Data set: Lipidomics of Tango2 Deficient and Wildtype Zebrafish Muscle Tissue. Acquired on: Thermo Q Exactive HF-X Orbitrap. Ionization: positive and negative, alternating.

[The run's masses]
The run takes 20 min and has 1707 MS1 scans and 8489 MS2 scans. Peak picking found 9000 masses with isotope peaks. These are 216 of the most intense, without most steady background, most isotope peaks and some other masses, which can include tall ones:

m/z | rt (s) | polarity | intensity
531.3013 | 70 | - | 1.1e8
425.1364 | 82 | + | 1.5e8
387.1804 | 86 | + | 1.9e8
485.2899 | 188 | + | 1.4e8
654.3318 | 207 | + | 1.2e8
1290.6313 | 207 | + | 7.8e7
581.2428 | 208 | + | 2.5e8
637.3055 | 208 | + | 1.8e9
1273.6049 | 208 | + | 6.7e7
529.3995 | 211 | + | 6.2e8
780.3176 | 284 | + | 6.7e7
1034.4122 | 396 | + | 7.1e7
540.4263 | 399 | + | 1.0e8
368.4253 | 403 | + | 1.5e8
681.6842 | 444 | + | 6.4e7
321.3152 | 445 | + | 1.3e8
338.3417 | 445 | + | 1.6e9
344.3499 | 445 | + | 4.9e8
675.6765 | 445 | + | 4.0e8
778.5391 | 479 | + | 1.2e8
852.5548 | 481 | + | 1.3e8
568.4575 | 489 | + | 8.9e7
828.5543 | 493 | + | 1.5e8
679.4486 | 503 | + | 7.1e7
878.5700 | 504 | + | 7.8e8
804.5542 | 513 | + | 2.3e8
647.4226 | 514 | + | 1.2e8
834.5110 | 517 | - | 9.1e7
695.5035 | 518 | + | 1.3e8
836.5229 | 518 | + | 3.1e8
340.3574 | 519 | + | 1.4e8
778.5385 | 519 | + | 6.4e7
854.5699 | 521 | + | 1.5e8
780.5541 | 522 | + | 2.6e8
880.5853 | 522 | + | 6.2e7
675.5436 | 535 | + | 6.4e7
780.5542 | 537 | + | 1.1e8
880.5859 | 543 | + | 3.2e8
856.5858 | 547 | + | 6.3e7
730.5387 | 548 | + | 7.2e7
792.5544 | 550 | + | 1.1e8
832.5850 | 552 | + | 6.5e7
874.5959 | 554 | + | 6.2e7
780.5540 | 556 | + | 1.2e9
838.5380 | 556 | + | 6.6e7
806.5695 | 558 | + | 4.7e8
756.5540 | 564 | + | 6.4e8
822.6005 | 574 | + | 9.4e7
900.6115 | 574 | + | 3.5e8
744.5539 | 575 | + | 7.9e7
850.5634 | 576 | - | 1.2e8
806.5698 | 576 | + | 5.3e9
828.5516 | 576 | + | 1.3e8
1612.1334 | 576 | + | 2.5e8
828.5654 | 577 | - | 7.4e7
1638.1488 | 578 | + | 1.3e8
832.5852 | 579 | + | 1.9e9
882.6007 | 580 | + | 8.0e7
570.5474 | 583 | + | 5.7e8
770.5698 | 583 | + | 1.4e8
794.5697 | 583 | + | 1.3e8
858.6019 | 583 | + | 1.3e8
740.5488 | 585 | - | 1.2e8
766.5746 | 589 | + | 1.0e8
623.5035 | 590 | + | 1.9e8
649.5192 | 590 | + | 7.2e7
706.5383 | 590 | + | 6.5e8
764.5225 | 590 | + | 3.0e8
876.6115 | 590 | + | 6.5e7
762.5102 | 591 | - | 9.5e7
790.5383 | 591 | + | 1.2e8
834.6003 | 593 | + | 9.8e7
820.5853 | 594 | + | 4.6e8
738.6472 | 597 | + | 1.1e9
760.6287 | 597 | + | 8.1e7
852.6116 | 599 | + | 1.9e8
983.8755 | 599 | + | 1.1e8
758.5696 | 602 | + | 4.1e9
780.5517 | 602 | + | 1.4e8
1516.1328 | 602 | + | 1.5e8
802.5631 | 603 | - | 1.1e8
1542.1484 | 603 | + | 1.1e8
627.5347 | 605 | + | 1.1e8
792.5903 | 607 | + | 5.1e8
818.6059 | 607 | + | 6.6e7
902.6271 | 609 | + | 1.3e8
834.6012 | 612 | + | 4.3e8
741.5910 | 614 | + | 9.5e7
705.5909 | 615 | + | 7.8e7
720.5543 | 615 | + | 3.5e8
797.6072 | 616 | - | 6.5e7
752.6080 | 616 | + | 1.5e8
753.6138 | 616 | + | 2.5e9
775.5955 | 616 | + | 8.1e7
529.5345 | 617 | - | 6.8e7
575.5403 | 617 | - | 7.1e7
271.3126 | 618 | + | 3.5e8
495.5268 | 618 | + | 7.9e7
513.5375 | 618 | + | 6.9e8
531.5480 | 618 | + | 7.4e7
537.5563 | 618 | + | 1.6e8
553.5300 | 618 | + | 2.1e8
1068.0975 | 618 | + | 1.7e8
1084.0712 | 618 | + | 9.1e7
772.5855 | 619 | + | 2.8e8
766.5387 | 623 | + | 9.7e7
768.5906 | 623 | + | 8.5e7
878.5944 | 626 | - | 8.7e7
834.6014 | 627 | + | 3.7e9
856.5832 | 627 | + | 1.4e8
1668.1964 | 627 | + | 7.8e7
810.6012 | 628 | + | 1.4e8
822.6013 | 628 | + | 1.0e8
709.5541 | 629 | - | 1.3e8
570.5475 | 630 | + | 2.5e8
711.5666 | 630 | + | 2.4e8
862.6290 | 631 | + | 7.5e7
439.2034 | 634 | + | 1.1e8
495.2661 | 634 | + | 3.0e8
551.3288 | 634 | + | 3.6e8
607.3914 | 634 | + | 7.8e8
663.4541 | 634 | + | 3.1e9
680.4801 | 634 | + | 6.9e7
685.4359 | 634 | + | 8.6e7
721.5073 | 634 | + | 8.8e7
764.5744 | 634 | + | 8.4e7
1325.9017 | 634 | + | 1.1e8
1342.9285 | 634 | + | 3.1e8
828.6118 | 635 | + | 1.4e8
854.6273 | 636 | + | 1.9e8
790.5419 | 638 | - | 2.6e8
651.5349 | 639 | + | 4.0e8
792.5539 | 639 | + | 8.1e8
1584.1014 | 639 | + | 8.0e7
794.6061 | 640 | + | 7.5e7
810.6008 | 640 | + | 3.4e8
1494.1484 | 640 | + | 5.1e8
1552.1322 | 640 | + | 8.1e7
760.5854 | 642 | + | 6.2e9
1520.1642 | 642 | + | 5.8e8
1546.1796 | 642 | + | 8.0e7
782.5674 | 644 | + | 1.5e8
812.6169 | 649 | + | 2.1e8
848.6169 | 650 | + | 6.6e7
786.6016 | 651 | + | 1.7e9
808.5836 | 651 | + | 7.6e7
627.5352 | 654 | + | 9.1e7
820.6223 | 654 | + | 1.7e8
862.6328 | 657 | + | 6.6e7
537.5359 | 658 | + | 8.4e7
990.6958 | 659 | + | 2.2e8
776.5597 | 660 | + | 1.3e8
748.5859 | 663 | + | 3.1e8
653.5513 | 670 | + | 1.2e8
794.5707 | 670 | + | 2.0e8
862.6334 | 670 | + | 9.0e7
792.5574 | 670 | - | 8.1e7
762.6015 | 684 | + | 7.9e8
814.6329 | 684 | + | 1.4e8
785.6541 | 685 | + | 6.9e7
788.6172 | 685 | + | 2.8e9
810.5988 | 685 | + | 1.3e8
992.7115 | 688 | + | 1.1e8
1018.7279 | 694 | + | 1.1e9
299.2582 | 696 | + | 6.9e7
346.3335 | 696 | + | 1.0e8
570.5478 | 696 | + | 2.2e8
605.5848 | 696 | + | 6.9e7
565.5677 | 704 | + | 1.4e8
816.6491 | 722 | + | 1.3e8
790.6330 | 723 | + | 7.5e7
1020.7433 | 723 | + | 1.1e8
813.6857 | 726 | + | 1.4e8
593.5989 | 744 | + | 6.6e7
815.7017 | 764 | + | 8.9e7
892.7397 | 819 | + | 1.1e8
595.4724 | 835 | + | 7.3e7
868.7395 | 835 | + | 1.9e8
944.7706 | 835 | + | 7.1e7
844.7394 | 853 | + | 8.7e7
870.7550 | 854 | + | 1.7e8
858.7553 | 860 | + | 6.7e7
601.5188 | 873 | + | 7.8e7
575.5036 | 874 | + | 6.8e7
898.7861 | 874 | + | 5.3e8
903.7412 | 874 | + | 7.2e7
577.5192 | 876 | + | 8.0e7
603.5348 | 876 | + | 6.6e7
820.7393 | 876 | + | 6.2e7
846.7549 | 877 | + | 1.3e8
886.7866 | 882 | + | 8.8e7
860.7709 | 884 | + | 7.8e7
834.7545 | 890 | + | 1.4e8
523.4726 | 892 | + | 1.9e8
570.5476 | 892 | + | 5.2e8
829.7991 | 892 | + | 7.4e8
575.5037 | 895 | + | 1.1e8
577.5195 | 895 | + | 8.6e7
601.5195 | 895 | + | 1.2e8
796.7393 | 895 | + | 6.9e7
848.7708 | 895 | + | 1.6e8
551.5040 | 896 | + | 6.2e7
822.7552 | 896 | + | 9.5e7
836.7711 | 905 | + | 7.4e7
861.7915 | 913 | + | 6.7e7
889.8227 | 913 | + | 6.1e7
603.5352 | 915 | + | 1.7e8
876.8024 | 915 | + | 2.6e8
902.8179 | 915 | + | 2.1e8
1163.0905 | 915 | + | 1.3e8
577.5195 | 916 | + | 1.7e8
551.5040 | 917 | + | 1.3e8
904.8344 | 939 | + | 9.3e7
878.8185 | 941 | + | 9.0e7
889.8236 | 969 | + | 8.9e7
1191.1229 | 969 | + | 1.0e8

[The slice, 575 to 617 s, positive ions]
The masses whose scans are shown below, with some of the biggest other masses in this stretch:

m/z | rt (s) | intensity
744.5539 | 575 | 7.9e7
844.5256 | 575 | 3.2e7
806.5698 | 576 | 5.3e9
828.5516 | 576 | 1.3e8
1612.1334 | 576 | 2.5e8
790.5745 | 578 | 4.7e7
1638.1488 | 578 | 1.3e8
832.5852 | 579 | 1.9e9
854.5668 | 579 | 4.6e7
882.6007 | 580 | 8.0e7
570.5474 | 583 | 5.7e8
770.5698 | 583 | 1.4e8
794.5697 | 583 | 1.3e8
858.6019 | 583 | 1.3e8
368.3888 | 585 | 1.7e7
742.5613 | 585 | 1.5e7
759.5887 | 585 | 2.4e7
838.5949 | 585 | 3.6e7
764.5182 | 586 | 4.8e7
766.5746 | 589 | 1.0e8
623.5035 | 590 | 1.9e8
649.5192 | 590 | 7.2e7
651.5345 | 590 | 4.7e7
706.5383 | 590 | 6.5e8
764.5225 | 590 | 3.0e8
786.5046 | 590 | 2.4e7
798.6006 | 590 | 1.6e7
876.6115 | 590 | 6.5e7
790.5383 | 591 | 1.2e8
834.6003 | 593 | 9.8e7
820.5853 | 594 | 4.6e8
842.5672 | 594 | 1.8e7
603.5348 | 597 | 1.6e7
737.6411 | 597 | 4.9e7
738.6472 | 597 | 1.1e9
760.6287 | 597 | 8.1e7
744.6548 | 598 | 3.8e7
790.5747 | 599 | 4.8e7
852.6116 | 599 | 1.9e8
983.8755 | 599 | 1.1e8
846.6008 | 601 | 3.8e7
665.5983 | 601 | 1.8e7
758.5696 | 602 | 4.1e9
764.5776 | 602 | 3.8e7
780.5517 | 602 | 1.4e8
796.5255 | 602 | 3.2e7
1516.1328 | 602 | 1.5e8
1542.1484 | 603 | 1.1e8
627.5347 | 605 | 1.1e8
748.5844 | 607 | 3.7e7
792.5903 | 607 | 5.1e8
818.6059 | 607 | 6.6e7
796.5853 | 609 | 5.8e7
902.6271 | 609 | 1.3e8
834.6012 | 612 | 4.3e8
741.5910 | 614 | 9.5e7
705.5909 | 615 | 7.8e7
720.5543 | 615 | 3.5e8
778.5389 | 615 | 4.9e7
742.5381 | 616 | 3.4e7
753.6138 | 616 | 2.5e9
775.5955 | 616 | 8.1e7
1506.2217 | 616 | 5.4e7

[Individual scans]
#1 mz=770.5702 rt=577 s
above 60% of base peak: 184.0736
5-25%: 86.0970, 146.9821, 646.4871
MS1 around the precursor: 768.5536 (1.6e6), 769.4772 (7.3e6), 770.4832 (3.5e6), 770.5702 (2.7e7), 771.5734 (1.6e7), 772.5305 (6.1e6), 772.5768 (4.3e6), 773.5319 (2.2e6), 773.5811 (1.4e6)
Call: C43H81NO8P+; most likely C43H80NO8P as [M+H]+. No structure assigned. Confidence 0.98. Likely class: Glycerophospholipids.
Peak formulas, by exact mass: m/z 86.0970 C5H12N+; m/z 184.0736 C5H15NO4P+

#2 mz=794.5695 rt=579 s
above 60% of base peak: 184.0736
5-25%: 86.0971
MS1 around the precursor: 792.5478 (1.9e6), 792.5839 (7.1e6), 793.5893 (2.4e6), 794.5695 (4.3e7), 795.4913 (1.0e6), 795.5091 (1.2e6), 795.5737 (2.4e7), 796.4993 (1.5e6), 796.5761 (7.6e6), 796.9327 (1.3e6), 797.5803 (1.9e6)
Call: C45H81NO8P+; most likely C45H80NO8P as [M+H]+. No structure assigned. Confidence 1.00. Likely class: Glycerophospholipids.
Peak formulas, by exact mass: m/z 86.0971 C5H12N+; m/z 184.0736 C5H15NO4P+

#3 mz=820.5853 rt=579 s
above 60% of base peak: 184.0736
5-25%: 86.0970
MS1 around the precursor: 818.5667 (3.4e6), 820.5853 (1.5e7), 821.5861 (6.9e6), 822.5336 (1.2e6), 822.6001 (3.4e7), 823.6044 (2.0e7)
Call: Composition C47H83NO8P+; not identified further. Confidence 0.99.
Peak formulas, by exact mass: m/z 86.0970 C5H12N+; m/z 184.0736 C5H15NO4P+

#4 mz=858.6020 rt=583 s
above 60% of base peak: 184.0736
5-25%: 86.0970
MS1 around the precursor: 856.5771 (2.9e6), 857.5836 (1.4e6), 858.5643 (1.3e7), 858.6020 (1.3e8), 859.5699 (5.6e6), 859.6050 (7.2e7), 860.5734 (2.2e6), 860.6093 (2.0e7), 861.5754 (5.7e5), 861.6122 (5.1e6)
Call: [M+H]+ of PC 42:8, C50H84NO8P (rule-based lipid annotation). Only the total of carbons and double bonds is known.
Peak formulas, by exact mass: m/z 86.0970 C5H12N+; m/z 184.0736 C5H15NO4P+

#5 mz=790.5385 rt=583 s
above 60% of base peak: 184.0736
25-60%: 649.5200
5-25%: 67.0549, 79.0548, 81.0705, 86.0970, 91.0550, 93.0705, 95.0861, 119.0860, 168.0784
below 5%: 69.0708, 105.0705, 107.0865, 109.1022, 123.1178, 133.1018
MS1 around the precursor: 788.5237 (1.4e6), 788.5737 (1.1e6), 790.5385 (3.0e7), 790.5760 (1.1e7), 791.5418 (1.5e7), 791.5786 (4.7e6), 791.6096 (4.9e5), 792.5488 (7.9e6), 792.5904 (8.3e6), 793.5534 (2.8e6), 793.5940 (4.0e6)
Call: Composition C45H77NO8P+; not identified further. Confidence 0.98. Likely class: Glycerophospholipids.
Peak formulas, by exact mass: m/z 67.0549 C5H7+; m/z 69.0708 C5H9+; m/z 79.0548 C6H7+; m/z 81.0705 C6H9+; m/z 86.0970 C5H12N+; m/z 91.0550 C7H7+; m/z 93.0705 C7H9+; m/z 95.0861 C7H11+; m/z 105.0705 C8H9+; m/z 107.0865 C8H11+; m/z 109.1022 C8H13+; m/z 119.0860 C9H11+; m/z 123.1178 C9H15+; m/z 133.1018 C10H13+; m/z 168.0784 C5H15NO3P+; m/z 184.0736 C5H15NO4P+

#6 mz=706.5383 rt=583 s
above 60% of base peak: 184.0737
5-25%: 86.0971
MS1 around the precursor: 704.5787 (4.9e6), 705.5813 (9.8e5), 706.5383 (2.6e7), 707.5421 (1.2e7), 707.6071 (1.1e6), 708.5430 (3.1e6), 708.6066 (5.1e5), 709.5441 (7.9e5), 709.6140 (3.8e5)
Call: [M+H]+ of PC 30:0, C38H76NO8P. Confidence 0.93.
Peak formulas, by exact mass: m/z 86.0971 C5H12N+; m/z 184.0737 C5H15NO4P+

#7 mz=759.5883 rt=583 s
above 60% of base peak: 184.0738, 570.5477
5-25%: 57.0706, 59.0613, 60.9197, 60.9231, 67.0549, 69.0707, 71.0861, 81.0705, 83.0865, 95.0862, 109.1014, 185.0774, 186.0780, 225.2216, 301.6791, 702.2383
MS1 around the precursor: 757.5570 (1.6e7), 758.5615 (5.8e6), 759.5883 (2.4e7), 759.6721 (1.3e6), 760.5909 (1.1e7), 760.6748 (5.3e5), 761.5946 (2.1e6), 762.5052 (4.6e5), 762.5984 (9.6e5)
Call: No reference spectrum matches. Formula: undetermined. Low-mass fragments fit 109.1014 C8H13+, 95.0862 C7H11+, 83.0865 C6H11+, 81.0705 C6H9+, 71.0861 C5H11+, 69.0707 C5H9+, 67.0549 C5H7+, 59.0613 C2H7N2+, 57.0706 C4H9+.

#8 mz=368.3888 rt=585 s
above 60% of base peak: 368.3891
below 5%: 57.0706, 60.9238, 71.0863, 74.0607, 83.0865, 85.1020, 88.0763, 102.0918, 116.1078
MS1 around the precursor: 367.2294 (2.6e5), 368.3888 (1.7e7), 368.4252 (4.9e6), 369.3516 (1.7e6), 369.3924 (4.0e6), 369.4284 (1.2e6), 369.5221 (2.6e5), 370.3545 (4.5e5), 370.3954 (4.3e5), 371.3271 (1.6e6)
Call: C24H50NO+; most likely C24H49NO as [M+H]+. No structure assigned. Confidence 0.97. Likely class: Fatty Acyls.
Structure candidates for C24H49NO [M+H]+, most likely first: tetracosanamide, CCCCCCCCCCCCCCCCCCCCCCCC(N)=O (0.48); N-dodecyldodecanamide, CCCCCCCCCCCCNC(=O)CCCCCCCCCCC (0.05); N-octylhexadecanamide, CCCCCCCCCCCCCCCC(=O)NCCCCCCCC (0.04); something else (0.43)
Peak formulas, by exact mass: m/z 57.0706 C4H9+; m/z 71.0863 C5H11+; m/z 74.0607 C3H8NO+; m/z 83.0865 C6H11+; m/z 85.1020 C6H13+; m/z 88.0763 C4H10NO+; m/z 102.0918 C5H12NO+; m/z 116.1078 C6H14NO+; m/z 368.3891 C24H50NO+ (precursor)

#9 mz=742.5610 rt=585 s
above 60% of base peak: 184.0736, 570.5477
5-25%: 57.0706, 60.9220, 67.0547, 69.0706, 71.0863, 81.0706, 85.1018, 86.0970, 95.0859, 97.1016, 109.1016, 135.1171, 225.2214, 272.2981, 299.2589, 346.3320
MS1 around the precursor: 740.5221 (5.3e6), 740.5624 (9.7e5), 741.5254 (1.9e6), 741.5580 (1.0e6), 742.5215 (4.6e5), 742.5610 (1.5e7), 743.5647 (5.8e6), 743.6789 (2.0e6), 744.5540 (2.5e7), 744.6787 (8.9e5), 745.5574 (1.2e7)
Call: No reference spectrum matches. Ranked ion formulas (unconfirmed): C45H76NO7+ 0.53; C38H81NO10P+ 0.41. If right, neutral C45H75NO7, [M+H]+. Under C45H76NO7+: assigned product ions: 346.3320 C20H44NO3+, 299.2589 C18H35O3+, 225.2214 C15H29O+, 135.1171 C10H15+, 109.1016 C8H13+, 97.1016 C7H13+, 95.0859 C7H11+, 86.0970 C5H12N+, 85.1018 C6H13+, 81.0706 C6H9+, 71.0863 C5H11+, 69.0706 C5H9+, 67.0547 C5H7+, 57.0706 C4H9+.

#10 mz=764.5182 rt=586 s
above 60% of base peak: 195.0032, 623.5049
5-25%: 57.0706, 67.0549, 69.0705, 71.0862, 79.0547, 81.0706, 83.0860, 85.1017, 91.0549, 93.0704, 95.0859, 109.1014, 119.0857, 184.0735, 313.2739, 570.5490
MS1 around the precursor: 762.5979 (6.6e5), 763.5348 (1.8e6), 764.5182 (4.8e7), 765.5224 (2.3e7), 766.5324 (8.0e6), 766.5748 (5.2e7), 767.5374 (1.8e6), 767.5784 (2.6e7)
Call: Ion formula probably C41H76NNaO8P+. The call may need more than this one scan. Confidence 0.66.
Peak formulas, by exact mass: m/z 57.0706 C4H9+; m/z 67.0549 C5H7+; m/z 69.0705 C5H9+; m/z 71.0862 C5H11+; m/z 79.0547 C6H7+; m/z 81.0706 C6H9+; m/z 83.0860 C6H11+; m/z 85.1017 C6H13+; m/z 91.0549 C7H7+; m/z 93.0704 C7H9+; m/z 95.0859 C7H11+; m/z 109.1014 C8H13+; m/z 119.0857 C9H11+; m/z 195.0032 C3H9NaO6P+; m/z 313.2739 C19H37O3+; m/z 570.5490 C35H72NO4+

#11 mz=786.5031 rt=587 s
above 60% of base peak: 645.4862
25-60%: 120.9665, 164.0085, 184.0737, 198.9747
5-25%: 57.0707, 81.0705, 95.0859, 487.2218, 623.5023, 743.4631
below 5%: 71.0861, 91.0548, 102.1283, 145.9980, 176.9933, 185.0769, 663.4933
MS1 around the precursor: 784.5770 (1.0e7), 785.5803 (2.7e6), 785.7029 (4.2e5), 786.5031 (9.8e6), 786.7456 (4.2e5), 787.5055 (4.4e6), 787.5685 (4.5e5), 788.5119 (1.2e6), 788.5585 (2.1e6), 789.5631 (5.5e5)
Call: Composition C43H74NNaO8P+; not identified further.

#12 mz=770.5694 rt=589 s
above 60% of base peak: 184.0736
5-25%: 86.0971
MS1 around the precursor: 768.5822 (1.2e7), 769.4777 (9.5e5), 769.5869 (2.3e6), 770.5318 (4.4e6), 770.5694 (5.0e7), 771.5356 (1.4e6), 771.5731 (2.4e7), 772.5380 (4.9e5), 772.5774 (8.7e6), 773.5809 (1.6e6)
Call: Composition C43H81NO8P+; not identified further. Confidence 1.00. Likely class: Glycerophospholipids.
Peak formulas, by exact mass: m/z 86.0971 C5H12N+; m/z 184.0736 C5H15NO4P+

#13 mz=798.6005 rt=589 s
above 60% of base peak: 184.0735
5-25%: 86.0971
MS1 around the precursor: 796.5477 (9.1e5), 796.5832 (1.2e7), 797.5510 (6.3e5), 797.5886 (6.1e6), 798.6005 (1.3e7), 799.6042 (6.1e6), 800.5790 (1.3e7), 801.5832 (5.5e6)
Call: Ion formula probably C45H85NO8P+. Confidence 0.89. Likely class: Glycerophospholipids.
Peak formulas, by exact mass: m/z 86.0971 C5H12N+; m/z 184.0735 C5H15NO4P+

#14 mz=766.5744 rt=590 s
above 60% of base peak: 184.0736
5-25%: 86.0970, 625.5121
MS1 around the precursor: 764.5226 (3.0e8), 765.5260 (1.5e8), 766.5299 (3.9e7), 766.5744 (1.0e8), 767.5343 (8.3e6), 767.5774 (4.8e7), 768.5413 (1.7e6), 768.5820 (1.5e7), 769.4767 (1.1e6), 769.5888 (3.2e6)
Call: Level 3: PC O-36:5 | C44H80NO7P | [M+H]+. Sum composition; the individual chains are not resolved.
Peak formulas, by exact mass: m/z 86.0970 C5H12N+; m/z 184.0736 C5H15NO4P+

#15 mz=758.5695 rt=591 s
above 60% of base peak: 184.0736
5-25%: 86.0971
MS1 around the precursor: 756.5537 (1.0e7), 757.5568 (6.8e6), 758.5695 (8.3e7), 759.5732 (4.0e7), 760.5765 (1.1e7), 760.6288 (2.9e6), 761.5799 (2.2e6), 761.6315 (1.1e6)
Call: [M+H]+ of PC 34:2, C42H80NO8P. Confidence 0.99.
Peak formulas, by exact mass: m/z 86.0971 C5H12N+; m/z 184.0736 C5H15NO4P+

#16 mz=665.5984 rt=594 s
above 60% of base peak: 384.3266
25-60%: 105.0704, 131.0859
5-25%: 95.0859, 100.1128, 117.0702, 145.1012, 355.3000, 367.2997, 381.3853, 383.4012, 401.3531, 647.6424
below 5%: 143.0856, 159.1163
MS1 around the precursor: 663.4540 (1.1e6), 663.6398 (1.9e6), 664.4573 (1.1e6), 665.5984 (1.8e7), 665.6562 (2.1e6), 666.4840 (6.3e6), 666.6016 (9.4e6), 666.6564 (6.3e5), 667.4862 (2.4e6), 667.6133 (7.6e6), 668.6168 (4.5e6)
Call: Ion formula probably C44H77N2O2+. Confidence 0.53.
Structure candidates for C44H76N2O2 [M+H]+, most likely first: CCCCCCCCC=CCCCCCCCC(=O)NCc1cccc(CNC(=O)CCCCCCCC=CCCCCCCCC)c1 (0.08); CCCCCCCCC=CCCCCCCCC(=O)NCc1ccc(CNC(=O)CCCCCCCC=CCCCCCCCC)cc1 (0.05); something else (0.87)
Peak formulas, by exact mass: m/z 95.0859 C7H11+; m/z 100.1128 C6H14N+; m/z 105.0704 C8H9+; m/z 117.0702 C9H9+; m/z 131.0859 C10H11+; m/z 143.0856 C11H11+; m/z 145.1012 C11H13+; m/z 355.3000 C25H39O+; m/z 367.2997 C26H39O+; m/z 381.3853 C24H49N2O+; m/z 383.4012 C24H51N2O+; m/z 384.3266 C26H42NO+; m/z 401.3531 C26H45N2O+

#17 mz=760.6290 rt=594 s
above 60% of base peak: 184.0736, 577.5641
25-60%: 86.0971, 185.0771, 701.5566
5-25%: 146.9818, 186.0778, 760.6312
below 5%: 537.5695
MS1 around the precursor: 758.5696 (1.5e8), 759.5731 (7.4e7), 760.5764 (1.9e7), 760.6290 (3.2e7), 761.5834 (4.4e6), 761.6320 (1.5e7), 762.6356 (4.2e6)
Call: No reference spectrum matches. Formula: undetermined. Neutral losses: C3H9N to 701.5566. Low-mass fragments fit 86.0971 C5H12N+.

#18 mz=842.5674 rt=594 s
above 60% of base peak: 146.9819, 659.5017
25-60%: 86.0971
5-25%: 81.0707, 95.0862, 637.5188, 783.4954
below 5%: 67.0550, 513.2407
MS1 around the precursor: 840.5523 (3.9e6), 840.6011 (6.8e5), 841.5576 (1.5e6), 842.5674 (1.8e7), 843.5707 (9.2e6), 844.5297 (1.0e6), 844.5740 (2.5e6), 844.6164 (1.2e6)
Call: C47H82NNaO8P+; most likely C47H82NO8P as [M+Na]+. No structure assigned. Confidence 0.92.
Peak formulas, by exact mass: m/z 67.0550 C5H7+; m/z 81.0707 C6H9+; m/z 86.0971 C5H12N+; m/z 95.0862 C7H11+; m/z 146.9819 C2H5NaO4P+; m/z 513.2407 C27H39NaO6P+; m/z 783.4954 C44H73NaO8P+ (loss of C3H9N)

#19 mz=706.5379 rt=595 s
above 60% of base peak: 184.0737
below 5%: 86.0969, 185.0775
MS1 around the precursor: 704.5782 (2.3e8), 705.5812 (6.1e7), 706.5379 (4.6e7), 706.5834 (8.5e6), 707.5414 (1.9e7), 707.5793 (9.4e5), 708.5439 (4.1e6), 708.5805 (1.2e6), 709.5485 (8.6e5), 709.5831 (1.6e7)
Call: Lipid: PC 30:0 (C38H76NO8P, [M+H]+).
Peak formulas, by exact mass: m/z 86.0969 C5H12N+; m/z 184.0737 C5H15NO4P+

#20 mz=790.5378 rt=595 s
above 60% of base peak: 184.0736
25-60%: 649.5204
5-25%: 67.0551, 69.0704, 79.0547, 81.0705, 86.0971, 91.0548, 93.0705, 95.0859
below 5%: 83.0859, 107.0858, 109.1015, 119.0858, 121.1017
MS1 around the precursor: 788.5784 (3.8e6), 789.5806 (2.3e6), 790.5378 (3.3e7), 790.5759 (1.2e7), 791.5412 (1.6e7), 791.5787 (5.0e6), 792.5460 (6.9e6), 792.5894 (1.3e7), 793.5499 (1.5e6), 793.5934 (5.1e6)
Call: Composition C45H77NO8P+; not identified further. Confidence 1.00. Likely class: Glycerophospholipids.
Peak formulas, by exact mass: m/z 67.0551 C5H7+; m/z 69.0704 C5H9+; m/z 79.0547 C6H7+; m/z 81.0705 C6H9+; m/z 83.0859 C6H11+; m/z 86.0971 C5H12N+; m/z 91.0548 C7H7+; m/z 93.0705 C7H9+; m/z 95.0859 C7H11+; m/z 107.0858 C8H11+; m/z 109.1015 C8H13+; m/z 119.0858 C9H11+; m/z 121.1017 C9H13+; m/z 184.0736 C5H15NO4P+

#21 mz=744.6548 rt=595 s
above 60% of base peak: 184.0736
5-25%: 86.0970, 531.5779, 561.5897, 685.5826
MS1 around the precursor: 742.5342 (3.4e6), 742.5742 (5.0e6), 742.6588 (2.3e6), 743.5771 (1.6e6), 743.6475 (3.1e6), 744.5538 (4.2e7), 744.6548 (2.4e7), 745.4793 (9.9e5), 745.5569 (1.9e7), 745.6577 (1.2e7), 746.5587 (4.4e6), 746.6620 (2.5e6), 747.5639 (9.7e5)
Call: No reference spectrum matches. Formula: undetermined. Low-mass fragments fit 86.0970 C5H12N+. The spectrum may be mixed.

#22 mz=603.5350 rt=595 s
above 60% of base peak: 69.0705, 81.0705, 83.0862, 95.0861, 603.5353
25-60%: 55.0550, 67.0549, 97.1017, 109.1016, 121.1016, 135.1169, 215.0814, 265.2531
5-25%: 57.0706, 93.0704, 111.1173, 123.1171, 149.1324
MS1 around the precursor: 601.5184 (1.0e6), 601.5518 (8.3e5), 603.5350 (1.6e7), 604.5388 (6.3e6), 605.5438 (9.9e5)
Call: C39H71O4+; most likely C39H72O5 as [M+H-H2O]+. No structure assigned. Confidence 0.95. Likely class: Glycerolipids.
Peak formulas, by exact mass: m/z 55.0550 C4H7+; m/z 57.0706 C4H9+; m/z 67.0549 C5H7+; m/z 69.0705 C5H9+; m/z 81.0705 C6H9+; m/z 83.0862 C6H11+; m/z 93.0704 C7H9+; m/z 95.0861 C7H11+; m/z 97.1017 C7H13+; m/z 109.1016 C8H13+; m/z 111.1173 C8H15+; m/z 121.1016 C9H13+; m/z 123.1171 C9H15+; m/z 135.1169 C10H15+; m/z 149.1324 C11H17+; m/z 265.2531 C18H33O+; m/z 603.5353 C39H71O4+ (precursor)

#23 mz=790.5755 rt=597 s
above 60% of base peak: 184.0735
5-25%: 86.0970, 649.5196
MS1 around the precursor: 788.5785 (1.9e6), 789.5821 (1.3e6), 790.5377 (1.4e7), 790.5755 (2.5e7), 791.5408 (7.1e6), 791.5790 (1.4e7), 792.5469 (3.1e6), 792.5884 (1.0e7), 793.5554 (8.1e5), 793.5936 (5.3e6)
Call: Level 3: PC O-38:7 | C46H80NO7P | [M+H]+.
Peak formulas, by exact mass: m/z 86.0970 C5H12N+; m/z 184.0735 C5H15NO4P+

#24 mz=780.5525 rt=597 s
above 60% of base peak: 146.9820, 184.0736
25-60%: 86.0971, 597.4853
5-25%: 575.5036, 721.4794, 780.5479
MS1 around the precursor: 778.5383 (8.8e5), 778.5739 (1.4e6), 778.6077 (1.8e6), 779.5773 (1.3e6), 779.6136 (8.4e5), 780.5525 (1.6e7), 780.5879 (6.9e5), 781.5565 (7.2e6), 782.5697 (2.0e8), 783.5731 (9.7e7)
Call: Comes out with scan 15, and together they fit one molecule, C42H80NO8P, as [M+H]+ there and [M+Na]+ here. So this ion is probably C42H80NNaO8P+.
Peak formulas, by exact mass: m/z 86.0971 C5H12N+; m/z 146.9820 C2H5NaO4P+; m/z 721.4794 C39H71NaO8P+ (loss of C3H9N); m/z 780.5479 C42H80NNaO8P+ (precursor)

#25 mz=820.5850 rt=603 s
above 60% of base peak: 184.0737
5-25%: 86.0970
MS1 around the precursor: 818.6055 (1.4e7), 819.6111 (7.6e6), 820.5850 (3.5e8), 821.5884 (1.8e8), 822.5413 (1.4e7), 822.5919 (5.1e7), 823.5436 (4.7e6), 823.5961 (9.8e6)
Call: Elutes with scan 18, and the two masses fit one molecule, C47H82NO8P, as [M+Na]+ there and [M+H]+ here. That would make the ion C47H83NO8P+.
Peak formulas, by exact mass: m/z 86.0970 C5H12N+; m/z 184.0737 C5H15NO4P+

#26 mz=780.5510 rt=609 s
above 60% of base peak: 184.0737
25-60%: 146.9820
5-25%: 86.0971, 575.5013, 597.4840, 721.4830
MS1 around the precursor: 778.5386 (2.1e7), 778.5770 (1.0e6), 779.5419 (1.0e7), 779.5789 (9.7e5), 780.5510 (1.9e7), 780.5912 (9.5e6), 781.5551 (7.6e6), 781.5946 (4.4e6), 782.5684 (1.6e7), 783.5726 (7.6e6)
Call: This mass peaks at the same time as that of scan 15, and the two masses fit one molecule, C42H80NO8P, as [M+H]+ there and [M+Na]+ here. So this ion is probably C42H80NNaO8P+.
Peak formulas, by exact mass: m/z 86.0971 C5H12N+; m/z 146.9820 C2H5NaO4P+; m/z 575.5013 C35H68NaO4+; m/z 721.4830 C39H71NaO8P+ (loss of C3H9N)

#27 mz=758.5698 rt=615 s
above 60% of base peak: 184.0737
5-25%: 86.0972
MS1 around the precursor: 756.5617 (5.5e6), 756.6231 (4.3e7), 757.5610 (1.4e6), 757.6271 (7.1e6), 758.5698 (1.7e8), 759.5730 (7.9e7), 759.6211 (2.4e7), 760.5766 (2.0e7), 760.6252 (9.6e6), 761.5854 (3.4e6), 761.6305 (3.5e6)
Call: [M+H]+ of PC 34:2, C42H80NO8P. Confidence 0.97.
Peak formulas, by exact mass: m/z 86.0972 C5H12N+; m/z 184.0737 C5H15NO4P+

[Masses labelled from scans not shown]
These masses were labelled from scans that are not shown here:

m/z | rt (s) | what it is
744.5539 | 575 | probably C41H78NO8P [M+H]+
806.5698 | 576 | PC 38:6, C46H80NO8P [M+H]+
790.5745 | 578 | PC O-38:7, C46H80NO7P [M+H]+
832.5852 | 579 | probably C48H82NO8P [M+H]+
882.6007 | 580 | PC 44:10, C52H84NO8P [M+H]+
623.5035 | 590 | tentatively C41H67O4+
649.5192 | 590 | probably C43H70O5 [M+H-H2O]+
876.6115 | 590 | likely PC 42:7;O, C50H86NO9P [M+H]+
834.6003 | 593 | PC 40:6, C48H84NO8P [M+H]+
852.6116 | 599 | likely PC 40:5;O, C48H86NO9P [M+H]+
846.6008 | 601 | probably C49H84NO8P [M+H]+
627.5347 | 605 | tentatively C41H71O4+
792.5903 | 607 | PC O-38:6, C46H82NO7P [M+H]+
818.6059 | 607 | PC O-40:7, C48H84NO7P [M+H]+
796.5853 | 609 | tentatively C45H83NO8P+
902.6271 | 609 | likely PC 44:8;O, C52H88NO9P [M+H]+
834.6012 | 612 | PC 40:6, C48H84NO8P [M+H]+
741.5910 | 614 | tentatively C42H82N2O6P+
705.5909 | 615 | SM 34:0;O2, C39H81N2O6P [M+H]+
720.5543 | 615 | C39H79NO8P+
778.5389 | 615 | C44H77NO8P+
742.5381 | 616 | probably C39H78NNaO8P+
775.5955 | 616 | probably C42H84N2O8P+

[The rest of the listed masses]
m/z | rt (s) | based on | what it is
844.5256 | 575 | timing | probably [M+K]+ of the molecule that gives 806.5698 (PC 38:6)
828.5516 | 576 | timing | probably [M+Na]+ of the molecule that gives 806.5698 (PC 38:6)
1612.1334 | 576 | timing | probably [2M+H]+ of the molecule that gives 806.5698 (PC 38:6)
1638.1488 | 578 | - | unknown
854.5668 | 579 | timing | probably [M+Na]+ of the molecule that gives 832.5852 (C48H82NO8P)
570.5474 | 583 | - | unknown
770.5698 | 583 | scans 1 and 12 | probably C43H80NO8P [M+H]+
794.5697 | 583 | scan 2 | probably C45H80NO8P [M+H]+
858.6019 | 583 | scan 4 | PC 42:8, C50H84NO8P [M+H]+
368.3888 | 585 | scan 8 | probably C24H49NO [M+H]+
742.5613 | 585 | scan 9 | unknown
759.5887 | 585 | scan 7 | unknown
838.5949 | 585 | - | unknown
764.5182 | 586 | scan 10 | tentatively C41H76NNaO8P+
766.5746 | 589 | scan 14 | PC O-36:5, C44H80NO7P [M+H]+
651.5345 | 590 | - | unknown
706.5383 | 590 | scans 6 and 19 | PC 30:0, C38H76NO8P [M+H]+
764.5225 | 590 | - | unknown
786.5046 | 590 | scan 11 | probably C43H74NNaO8P+
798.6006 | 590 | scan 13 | tentatively C45H85NO8P+
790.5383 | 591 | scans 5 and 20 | C45H77NO8P+
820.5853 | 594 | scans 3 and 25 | probably C47H82NO8P [M+H]+
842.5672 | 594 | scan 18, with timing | probably [M+Na]+ of the molecule that gives 820.5853 (C47H82NO8P)
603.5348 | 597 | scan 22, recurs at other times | probably C39H72O5 [M+H-H2O]+ (perhaps background, or a peak's tail)
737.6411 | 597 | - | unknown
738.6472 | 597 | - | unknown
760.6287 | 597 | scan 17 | unknown
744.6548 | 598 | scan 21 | unknown
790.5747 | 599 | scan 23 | PC O-38:7, C46H80NO7P [M+H]+
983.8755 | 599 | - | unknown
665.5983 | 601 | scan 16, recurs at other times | tentatively C44H77N2O2+ (perhaps background, or a peak's tail)
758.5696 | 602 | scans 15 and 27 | PC 34:2, C42H80NO8P [M+H]+
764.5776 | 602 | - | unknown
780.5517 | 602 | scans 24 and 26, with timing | probably [M+Na]+ of the molecule that gives 758.5696 (PC 34:2)
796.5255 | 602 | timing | probably [M+K]+ of the molecule that gives 758.5696 (PC 34:2)
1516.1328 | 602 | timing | probably [2M+H]+ of the molecule that gives 758.5696 (PC 34:2)
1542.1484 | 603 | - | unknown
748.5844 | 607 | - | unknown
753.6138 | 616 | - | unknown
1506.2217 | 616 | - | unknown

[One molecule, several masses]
- At 576 s, 4 masses probably come from one molecule, PC 38:6 (C46H80NO8P): 806.5698 [M+H]+, 828.5516 [M+Na]+, 844.5256 [M+K]+ and 1612.1334 [2M+H]+.
- At 579 s, 2 masses probably come from one molecule, C48H82NO8P: 832.5852 [M+H]+ and 854.5668 [M+Na]+.
- At 594 s, 2 masses probably come from one molecule, C47H82NO8P: 820.5853 [M+H]+ and 842.5672 [M+Na]+.
- At 602 s, 4 masses probably come from one molecule, PC 34:2 (C42H80NO8P): 758.5696 [M+H]+, 780.5517 [M+Na]+, 796.5255 [M+K]+ and 1516.1328 [2M+H]+.